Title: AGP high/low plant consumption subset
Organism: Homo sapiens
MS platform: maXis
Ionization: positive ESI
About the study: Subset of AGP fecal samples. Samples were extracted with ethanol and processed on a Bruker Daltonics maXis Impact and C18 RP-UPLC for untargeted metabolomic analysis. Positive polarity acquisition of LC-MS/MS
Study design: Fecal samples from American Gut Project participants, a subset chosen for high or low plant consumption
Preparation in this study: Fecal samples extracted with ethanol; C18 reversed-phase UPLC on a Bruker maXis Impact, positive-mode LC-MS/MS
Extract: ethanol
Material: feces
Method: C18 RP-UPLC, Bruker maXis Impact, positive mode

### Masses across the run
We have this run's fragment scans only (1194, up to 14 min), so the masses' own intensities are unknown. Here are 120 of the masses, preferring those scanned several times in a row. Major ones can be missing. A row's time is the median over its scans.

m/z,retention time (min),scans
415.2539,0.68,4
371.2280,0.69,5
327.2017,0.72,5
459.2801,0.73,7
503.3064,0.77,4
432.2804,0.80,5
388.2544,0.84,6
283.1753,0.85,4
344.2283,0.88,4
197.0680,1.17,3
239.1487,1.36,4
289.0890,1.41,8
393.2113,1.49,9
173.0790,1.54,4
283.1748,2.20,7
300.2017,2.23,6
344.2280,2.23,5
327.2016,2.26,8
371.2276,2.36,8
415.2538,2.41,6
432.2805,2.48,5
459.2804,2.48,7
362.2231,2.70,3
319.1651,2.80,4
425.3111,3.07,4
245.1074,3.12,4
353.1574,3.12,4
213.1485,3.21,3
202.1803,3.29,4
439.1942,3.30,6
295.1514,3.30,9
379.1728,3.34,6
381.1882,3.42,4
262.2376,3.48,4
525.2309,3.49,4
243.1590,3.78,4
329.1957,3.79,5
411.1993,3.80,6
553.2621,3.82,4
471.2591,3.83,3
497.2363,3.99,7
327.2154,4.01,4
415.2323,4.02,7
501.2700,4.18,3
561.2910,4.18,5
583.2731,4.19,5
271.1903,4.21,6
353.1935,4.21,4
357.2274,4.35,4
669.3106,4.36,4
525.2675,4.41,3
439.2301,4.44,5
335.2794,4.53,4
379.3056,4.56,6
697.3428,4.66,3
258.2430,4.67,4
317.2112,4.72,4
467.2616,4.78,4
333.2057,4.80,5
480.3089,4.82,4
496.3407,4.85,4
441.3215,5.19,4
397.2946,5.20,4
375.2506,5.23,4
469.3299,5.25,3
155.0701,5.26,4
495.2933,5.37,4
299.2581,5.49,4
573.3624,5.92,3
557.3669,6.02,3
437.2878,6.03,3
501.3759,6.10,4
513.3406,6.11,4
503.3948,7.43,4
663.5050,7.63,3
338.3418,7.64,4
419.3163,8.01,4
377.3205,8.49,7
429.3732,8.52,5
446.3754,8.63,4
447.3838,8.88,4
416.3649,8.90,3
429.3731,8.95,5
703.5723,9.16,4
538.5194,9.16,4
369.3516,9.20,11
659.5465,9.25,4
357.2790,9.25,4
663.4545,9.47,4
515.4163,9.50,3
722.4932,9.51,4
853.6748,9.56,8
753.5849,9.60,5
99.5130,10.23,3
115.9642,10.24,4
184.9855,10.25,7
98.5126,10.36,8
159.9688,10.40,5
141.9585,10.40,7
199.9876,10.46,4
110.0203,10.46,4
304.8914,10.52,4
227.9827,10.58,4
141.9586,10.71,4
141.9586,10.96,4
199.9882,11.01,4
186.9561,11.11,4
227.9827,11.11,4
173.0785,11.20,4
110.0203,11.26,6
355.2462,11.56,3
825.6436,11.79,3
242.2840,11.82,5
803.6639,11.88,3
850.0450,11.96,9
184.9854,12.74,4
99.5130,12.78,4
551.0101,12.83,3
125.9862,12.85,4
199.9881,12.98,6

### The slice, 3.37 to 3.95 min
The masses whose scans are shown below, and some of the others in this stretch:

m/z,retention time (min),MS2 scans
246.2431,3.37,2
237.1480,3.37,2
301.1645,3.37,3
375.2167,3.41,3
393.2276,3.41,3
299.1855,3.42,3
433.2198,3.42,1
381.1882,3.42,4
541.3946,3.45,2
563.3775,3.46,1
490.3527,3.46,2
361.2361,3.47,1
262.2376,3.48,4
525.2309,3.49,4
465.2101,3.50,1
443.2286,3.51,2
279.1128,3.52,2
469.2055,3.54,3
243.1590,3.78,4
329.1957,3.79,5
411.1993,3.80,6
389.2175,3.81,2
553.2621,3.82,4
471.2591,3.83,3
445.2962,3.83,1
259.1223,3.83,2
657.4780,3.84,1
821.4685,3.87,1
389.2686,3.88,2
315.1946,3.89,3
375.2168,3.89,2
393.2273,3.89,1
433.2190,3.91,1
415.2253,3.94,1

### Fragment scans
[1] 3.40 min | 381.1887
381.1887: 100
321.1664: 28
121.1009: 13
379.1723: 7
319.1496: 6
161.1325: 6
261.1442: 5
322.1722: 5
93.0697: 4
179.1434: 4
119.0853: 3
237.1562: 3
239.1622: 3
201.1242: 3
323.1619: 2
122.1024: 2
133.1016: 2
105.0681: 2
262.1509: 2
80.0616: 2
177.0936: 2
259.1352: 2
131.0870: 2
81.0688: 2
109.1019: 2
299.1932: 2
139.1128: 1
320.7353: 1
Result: C18H30NaO7+; most likely C18H30O7 as [M+Na]+. No structure assigned.
Fragment ions: 93.0697 C7H9+; 109.1019 C8H13+; 119.0853 C9H11+; 121.1009 C9H13+; 133.1016 C10H13+; 139.1128 C9H15O+; 161.1325 C12H17+; 179.1434 C12H19O+; 239.1622 C12H24NaO3+; 321.1664 C16H26NaO5+ loss of C2H4O2; 381.1887 C18H30NaO7+ (precursor)
Structure candidates for C18H30O7 [M+Na]+, most likely first: 2-[6-(2,4-diacetyloxybutyl)-3-methyloxan-2-yl]ethyl acetate, CC(=O)OCCC(CC1CCC(C)C(CCOC(C)=O)O1)OC(C)=O 0.15; other 0.85

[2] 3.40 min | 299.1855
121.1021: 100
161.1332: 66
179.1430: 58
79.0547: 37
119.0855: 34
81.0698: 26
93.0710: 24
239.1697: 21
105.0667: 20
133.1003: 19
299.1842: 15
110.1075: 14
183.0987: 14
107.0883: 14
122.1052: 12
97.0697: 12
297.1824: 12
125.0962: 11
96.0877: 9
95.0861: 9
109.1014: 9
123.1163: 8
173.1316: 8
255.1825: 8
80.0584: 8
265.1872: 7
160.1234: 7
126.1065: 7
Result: Ion formula C16H27O5+; adduct and structure open.
Fragment ions: 79.0547 C6H7+; 81.0698 C6H9+; 95.0861 C7H11+; 109.1014 C8H13+; 119.0855 C9H11+; 121.1021 C9H13+; 123.1163 C9H15+; 125.0962 C8H13O+; 161.1332 C12H17+; 179.1430 C12H19O+
Structure candidates for C16H26O5 [M+H]+, most likely first: CC(=O)OCCCC(=O)C1(C)CC(OC(C)=O)CC1(C)C 0.15; COC1OC(OC(C)=O)C23OCCC2C(C)CCC3C1C 0.11; CC(=O)OCCCC12OC1(C)CC(OC(C)=O)CC2(C)C 0.07; other 0.67

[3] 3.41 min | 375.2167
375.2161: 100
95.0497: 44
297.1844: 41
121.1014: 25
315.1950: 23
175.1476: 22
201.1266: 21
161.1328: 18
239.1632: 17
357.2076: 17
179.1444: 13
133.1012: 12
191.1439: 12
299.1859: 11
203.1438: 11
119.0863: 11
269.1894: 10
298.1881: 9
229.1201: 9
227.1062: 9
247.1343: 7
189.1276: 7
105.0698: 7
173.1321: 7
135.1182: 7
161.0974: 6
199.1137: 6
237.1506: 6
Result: Ion formula C22H31O5+; adduct and structure open.
Fragment ions: 95.0497 C6H7O+; 105.0698 C8H9+; 119.0863 C9H11+; 121.1014 C9H13+; 133.1012 C10H13+; 161.1328 C12H17+; 173.1321 C13H17+; 175.1476 C13H19+; 189.1276 C13H17O+; 191.1439 C13H19O+; 203.1438 C14H19O+; 227.1062 C15H15O2+; 247.1343 C15H19O3+; 269.1894 C19H25O+; 297.1844 C20H25O2+ loss of C2H6O3; 299.1859 C16H27O5+ loss of C6H4; 315.1950 C20H27O3+ loss of C2H4O2; 357.2076 C22H29O4+ loss of H2O; 375.2161 C22H31O5+ (precursor)

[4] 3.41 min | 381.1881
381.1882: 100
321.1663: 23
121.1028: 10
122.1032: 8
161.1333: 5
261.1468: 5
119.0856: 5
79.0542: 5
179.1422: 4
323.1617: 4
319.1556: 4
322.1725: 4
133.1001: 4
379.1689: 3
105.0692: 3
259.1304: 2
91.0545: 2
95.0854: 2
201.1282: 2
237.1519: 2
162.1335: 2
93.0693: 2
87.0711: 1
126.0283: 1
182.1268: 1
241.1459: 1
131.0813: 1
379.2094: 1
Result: C18H30NaO7+; most likely C18H30O7 as [M+Na]+. No structure assigned.
Fragment ions: 79.0542 C6H7+; 91.0545 C7H7+; 93.0693 C7H9+; 95.0854 C7H11+; 105.0692 C8H9+; 119.0856 C9H11+; 161.1333 C12H17+; 201.1282 C14H17O+; 259.1304 C14H20NaO3+; 261.1468 C14H22NaO3+; 321.1663 C16H26NaO5+ loss of C2H4O2; 381.1882 C18H30NaO7+ (precursor)

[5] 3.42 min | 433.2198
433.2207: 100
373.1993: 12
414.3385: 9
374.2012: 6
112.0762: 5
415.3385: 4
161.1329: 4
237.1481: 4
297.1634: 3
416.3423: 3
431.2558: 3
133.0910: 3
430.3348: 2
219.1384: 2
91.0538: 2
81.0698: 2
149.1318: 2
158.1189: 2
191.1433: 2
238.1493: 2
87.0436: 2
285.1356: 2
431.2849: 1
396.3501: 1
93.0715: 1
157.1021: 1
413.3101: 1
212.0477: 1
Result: Ion formula C22H34NaO7+; adduct and structure open.

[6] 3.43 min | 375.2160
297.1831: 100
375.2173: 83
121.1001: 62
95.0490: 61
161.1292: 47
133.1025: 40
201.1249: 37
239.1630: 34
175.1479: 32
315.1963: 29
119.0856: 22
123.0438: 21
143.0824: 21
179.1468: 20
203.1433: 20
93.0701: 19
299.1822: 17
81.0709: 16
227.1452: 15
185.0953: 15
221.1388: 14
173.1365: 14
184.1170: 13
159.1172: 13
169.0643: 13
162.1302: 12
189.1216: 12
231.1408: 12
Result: Ion formula C22H31O5+; adduct and structure open.

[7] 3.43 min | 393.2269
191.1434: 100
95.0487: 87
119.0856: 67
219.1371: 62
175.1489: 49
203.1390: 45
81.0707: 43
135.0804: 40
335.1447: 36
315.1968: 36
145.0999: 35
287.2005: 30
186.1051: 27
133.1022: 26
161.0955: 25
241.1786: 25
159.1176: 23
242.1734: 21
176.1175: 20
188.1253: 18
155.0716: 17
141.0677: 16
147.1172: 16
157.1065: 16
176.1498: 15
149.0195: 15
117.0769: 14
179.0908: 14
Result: C22H33O6+; most likely C22H32O6 as [M+H]+. No structure assigned. Class: Prenol lipids.
Fragment ions: 81.0707 C6H9+; 95.0487 C6H7O+; 119.0856 C9H11+; 133.1022 C10H13+; 135.0804 C9H11O+; 147.1172 C11H15+; 159.1176 C12H15+; 161.0955 C11H13O+; 175.1489 C13H19+; 179.0908 C7H15O5+; 186.1051 C13H14O+•; 191.1434 C13H19O+; 287.2005 C19H27O2+; 315.1968 C20H27O3+ loss of C2H6O3
Structure candidates, most likely first: C=CC1(C)CC(=O)C2(O)C(C)(O1)C(OC(C)=O)C=C1C(C)(C)CCC(O)C12C as [M+H]+ 0.08; Isoforskolin, C=CC1(C)CC(=O)C2(O)C(C)(O1)C(O)C(OC(C)=O)C1C(C)(C)CCC(O)C12C as [M+H-H2O]+ 0.05; Forskolin, C=CC1(C)CC(=O)C2(O)C(C)(O1)C(OC(C)=O)C(O)C1C(C)(C)CCC(O)C12C as [M+H-H2O]+ 0.04; other 0.83

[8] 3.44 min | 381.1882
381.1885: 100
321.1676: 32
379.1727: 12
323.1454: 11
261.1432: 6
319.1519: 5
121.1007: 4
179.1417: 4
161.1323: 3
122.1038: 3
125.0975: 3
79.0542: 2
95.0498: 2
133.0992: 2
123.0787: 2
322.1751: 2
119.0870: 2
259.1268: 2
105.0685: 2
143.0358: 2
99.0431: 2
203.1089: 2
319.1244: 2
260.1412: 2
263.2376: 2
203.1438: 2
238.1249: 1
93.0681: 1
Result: C18H30NaO7+; most likely C18H30O7 as [M+Na]+. No structure assigned. Class: Carboxylic acids and derivatives.
Fragment ions: 79.0542 C6H7+; 95.0498 C6H7O+; 121.1007 C9H13+; 123.0787 C6H12NaO+; 161.1323 C12H17+; 179.1417 C10H20NaO+; 203.1438 C14H19O+; 319.1519 C16H24NaO5+ loss of C2H6O2; 321.1676 C16H26NaO5+ loss of C2H4O2; 381.1885 C18H30NaO7+ (precursor)
Structure candidates for C18H30O7 [M+Na]+, most likely first: 2-[6-(2,4-diacetyloxybutyl)-3-methyloxan-2-yl]ethyl acetate, CC(=O)OCCC(CC1CCC(C)C(CCOC(C)=O)O1)OC(C)=O 0.18; other 0.82

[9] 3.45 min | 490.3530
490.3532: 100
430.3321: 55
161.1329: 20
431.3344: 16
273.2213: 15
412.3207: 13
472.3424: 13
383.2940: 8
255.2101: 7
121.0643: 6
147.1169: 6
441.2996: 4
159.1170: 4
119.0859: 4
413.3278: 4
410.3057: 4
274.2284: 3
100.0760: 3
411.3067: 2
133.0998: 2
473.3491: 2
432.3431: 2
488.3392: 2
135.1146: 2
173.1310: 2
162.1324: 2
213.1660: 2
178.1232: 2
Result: Ion formula C29H48NO5+; adduct and structure open. Class: Steroids and steroid derivatives.
Fragment ions: 100.0760 C5H10NO+; 119.0859 C9H11+; 121.0643 C8H9O+; 147.1169 C11H15+; 159.1170 C12H15+; 161.1329 C12H17+; 255.2101 C19H27+; 273.2213 C19H29O+; 383.2940 C26H39O2+; 410.3057 C27H40NO2+; 412.3207 C27H42NO2+ loss of C2H6O3; 413.3278 C24H45O5+ loss of C5H3N; 430.3321 C27H44NO3+ loss of C2H4O2; 441.2996 C28H41O4+; 472.3424 C29H46NO4+ loss of H2O; 490.3532 C29H48NO5+ (precursor)

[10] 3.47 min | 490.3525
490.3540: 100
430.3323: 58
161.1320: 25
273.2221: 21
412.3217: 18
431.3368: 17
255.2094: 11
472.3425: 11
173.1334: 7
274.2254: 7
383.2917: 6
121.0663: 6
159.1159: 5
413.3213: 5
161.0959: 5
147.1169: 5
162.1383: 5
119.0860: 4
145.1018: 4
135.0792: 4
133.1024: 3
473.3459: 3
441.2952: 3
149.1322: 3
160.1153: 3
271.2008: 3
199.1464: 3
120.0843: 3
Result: C29H48NO5+; most likely C29H47NO5 as [M+H]+. No structure assigned. Class: Steroids and steroid derivatives.
Fragment ions: 119.0860 C9H11+; 133.1024 C10H13+; 145.1018 C11H13+; 147.1169 C11H15+; 149.1322 C11H17+; 161.0959 C11H13O+; 161.1320 C12H17+; 173.1334 C13H17+; 273.2221 C19H29O+; 412.3217 C27H42NO2+ loss of C2H6O3; 430.3323 C27H44NO3+ loss of C2H4O2; 472.3425 C29H46NO4+ loss of H2O; 490.3540 C29H48NO5+ (precursor)
Structure candidates for C29H47NO5 [M+H]+, most likely first: CC(=O)OC1CC(CO)CNC12OC1CC3C4CCC5CC(O)CCC5(C)C4CCC3(C)C1C2C (in silico) 0.15; CC(=O)OC1CCC2(C)C(CCC3C2CCC2(C)C3CC3OC4(NCC(CO)CC4O)C(C)C32)C1 (in silico) 0.03; other 0.82

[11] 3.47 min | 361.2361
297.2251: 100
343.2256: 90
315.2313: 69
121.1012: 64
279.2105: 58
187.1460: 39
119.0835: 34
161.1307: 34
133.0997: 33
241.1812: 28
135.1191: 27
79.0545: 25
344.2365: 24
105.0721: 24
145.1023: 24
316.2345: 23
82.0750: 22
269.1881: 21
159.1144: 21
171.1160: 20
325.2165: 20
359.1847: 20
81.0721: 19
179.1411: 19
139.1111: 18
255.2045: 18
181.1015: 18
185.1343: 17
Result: C22H33O4+; most likely C22H32O4 as [M+H]+. No structure assigned.

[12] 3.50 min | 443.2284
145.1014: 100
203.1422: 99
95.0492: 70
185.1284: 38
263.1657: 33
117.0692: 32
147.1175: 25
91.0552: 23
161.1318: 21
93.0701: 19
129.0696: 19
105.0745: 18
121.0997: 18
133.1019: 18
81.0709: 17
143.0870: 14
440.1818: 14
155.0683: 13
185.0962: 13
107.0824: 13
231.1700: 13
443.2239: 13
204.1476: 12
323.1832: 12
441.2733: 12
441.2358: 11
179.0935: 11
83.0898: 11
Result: Ion formula probably C22H35O9+.
Fragment ions: 81.0709 C6H9+; 91.0552 C7H7+; 93.0701 C7H9+; 95.0492 C6H7O+; 117.0692 C9H9+; 129.0696 C10H9+; 133.1019 C10H13+; 145.1014 C11H13+; 147.1175 C11H15+; 161.1318 C12H17+; 185.0962 C13H13O+; 263.1657 C16H23O3+; 443.2239 C22H35O9+ (precursor)

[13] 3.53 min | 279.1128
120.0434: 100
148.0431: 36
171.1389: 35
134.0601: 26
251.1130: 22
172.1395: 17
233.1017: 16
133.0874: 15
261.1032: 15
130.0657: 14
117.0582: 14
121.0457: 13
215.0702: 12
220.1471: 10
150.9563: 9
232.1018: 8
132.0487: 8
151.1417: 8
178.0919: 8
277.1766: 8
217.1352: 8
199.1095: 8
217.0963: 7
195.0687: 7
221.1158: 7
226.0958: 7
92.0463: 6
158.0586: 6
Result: C17H15N2O2+; most likely C17H14N2O2 as [M+H]+. No structure assigned.

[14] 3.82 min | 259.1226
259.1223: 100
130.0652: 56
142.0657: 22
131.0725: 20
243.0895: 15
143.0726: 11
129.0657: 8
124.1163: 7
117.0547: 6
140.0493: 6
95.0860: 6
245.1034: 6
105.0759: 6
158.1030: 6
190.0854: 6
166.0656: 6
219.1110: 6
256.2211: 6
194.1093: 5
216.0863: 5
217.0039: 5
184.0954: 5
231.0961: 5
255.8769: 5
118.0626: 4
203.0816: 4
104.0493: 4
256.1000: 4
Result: Ion formula probably C18H15N2+.
Fragment ions: 104.0493 C7H6N+; 130.0652 C9H8N+; 131.0725 C9H9N+•; 140.0493 C10H6N+; 142.0657 C10H8N+; 143.0726 C10H9N+•; 166.0656 C12H8N+ loss of C6H7N; 259.1223 C18H15N2+ (precursor)

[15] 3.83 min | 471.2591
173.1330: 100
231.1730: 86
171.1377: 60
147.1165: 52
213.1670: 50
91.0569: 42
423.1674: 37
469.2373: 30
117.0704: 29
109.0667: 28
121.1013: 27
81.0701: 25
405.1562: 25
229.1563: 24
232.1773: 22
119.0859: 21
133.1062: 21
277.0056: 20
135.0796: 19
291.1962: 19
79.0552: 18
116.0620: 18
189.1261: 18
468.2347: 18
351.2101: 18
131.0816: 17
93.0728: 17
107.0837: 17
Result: Ion formula probably C24H39O9+.

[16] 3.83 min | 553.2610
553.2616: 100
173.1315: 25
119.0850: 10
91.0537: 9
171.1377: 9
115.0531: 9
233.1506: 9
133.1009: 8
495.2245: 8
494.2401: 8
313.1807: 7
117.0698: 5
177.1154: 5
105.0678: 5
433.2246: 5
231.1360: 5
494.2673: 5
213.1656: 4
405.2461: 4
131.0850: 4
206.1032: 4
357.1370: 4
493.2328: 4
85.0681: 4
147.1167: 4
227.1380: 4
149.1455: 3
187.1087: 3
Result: Ion formula probably C26H42NaO11+.

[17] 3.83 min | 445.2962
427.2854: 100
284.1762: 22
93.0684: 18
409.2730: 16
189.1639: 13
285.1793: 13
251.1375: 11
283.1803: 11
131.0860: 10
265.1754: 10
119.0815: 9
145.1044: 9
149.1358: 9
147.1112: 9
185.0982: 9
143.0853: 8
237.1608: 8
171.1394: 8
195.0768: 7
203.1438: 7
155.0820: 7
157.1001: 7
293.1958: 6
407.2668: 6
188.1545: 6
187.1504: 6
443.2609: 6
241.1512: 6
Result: Ion formula probably C27H41O5+.
Fragment ions: 131.0860 C10H11+; 143.0853 C11H11+; 189.1639 C14H21+; 203.1438 C14H19O+; 284.1762 C19H24O2+•; 409.2730 C27H37O3+ loss of 2 H2O; 427.2854 C27H39O4+ loss of H2O

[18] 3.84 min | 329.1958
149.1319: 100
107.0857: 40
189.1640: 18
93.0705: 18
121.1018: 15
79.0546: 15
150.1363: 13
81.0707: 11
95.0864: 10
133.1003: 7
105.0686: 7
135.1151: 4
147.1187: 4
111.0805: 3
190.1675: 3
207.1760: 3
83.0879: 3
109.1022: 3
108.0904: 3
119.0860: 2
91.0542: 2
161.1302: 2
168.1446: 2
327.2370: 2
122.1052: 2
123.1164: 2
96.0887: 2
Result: C17H29O6+; most likely C17H28O6 as [M+H]+. No structure assigned. Class: Carboxylic acids and derivatives.
Fragment ions: 79.0546 C6H7+; 81.0707 C6H9+; 93.0705 C7H9+; 95.0864 C7H11+; 107.0857 C8H11+; 121.1018 C9H13+; 149.1319 C11H17+; 189.1640 C14H21+

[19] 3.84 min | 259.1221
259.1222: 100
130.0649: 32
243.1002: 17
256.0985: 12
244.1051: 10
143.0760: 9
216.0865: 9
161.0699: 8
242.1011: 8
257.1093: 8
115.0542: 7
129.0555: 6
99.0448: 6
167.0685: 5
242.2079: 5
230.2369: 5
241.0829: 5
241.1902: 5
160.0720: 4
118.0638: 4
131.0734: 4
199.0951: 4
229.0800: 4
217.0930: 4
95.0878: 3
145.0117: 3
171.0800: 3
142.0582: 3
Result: Ion formula probably C18H15N2+. This scan alone may not settle the call.

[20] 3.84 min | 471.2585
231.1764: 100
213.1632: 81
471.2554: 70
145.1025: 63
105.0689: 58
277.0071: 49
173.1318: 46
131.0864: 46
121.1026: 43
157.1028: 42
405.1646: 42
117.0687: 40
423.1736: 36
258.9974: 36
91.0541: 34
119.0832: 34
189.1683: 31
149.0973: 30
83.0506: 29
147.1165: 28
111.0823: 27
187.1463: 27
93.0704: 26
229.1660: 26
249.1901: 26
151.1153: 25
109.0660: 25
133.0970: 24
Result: Fragments with one fitting formula: 147.1165 C11H15+, 133.0970 C5H13N2O2+, 131.0864 C10H11+, 93.0704 C7H9+, 91.0541 C7H7+. Often a marker: 91.0541 (benzyl or tropylium); isomers are possible. Formula: undetermined. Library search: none.

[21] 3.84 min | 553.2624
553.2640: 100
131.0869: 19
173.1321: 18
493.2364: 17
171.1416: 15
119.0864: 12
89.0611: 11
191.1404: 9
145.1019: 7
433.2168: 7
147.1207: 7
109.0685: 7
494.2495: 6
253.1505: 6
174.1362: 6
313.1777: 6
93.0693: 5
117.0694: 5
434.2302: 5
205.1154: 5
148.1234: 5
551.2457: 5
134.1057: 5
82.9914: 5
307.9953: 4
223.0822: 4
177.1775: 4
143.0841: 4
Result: Ion formula probably C26H42NaO11+. This scan alone may not settle the call.

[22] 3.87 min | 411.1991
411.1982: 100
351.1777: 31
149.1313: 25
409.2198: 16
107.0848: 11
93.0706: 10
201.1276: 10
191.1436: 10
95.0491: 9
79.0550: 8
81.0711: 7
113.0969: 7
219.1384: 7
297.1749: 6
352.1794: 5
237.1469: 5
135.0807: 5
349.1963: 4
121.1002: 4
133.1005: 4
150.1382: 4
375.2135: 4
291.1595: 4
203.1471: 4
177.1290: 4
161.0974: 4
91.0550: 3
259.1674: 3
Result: Ion formula probably C19H32NaO8+.
Fragment ions: 79.0550 C6H7+; 91.0550 C7H7+; 93.0706 C7H9+; 95.0491 C6H7O+; 107.0848 C8H11+; 113.0969 C7H13O+; 133.1005 C10H13+; 135.0807 C9H11O+; 191.1436 C13H19O+; 201.1276 C14H17O+; 219.1384 C14H19O2+; 237.1469 C12H22NaO3+; 259.1674 C15H24NaO2+; 291.1595 C17H23O4+; 351.1777 C17H28NaO6+ loss of C2H4O2; 411.1982 C19H32NaO8+ (precursor)

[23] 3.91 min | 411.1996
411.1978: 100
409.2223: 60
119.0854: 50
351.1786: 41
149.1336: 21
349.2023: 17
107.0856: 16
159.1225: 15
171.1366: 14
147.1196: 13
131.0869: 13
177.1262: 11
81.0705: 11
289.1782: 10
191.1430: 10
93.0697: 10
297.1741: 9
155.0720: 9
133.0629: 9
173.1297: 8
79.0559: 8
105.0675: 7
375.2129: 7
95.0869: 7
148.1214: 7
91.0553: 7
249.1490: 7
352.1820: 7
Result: Ion formula probably C19H32NaO8+.
Fragment ions: 81.0705 C6H9+; 91.0553 C7H7+; 93.0697 C7H9+; 107.0856 C8H11+; 119.0854 C9H11+; 133.0629 C7H10NaO+; 149.1336 C11H17+; 191.1430 C13H19O+; 249.1490 C15H21O3+; 289.1782 C16H26NaO3+; 351.1786 C17H28NaO6+ loss of C2H4O2; 411.1978 C19H32NaO8+ (precursor)

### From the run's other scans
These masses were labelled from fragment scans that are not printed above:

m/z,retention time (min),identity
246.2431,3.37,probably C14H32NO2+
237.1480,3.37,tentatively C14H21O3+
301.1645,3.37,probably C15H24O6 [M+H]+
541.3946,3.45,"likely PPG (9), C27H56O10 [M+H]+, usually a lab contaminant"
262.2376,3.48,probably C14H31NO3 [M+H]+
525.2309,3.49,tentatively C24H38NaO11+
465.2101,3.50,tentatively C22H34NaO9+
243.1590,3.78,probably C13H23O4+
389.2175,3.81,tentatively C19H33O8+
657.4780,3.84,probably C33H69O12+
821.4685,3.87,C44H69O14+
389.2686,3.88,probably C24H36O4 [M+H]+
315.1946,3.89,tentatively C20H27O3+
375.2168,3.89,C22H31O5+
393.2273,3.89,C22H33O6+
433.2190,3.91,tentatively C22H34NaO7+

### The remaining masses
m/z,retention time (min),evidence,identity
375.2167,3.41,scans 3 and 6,C22H31O5+
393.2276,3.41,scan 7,probably C22H32O6 [M+H]+
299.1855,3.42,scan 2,C16H27O5+
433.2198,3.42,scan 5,probably C22H34NaO7+
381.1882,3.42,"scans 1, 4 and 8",probably C18H30O7 [M+Na]+
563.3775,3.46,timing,"probably [M+Na]+ of the molecule that gives 541.3946 (likely PPG (9)), usually a lab contaminant"
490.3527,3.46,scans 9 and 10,probably C29H47NO5 [M+H]+
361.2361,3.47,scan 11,probably C22H32O4 [M+H]+
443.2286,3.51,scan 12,tentatively C22H35O9+
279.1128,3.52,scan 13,probably C17H14N2O2 [M+H]+
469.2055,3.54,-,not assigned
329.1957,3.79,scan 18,probably C17H28O6 [M+H]+
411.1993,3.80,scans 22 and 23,tentatively C19H32NaO8+
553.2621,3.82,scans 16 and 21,tentatively C26H42NaO11+
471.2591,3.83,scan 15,tentatively C24H39O9+
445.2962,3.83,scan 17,tentatively C27H41O5+
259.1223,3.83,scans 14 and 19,tentatively C18H15N2+
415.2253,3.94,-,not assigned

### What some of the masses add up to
- At 3.45 min, 2 masses probably come from one molecule, likely PPG (9) (C27H56O10), usually a lab contaminant: 541.3946 [M+H]+ and 563.3775 [M+Na]+.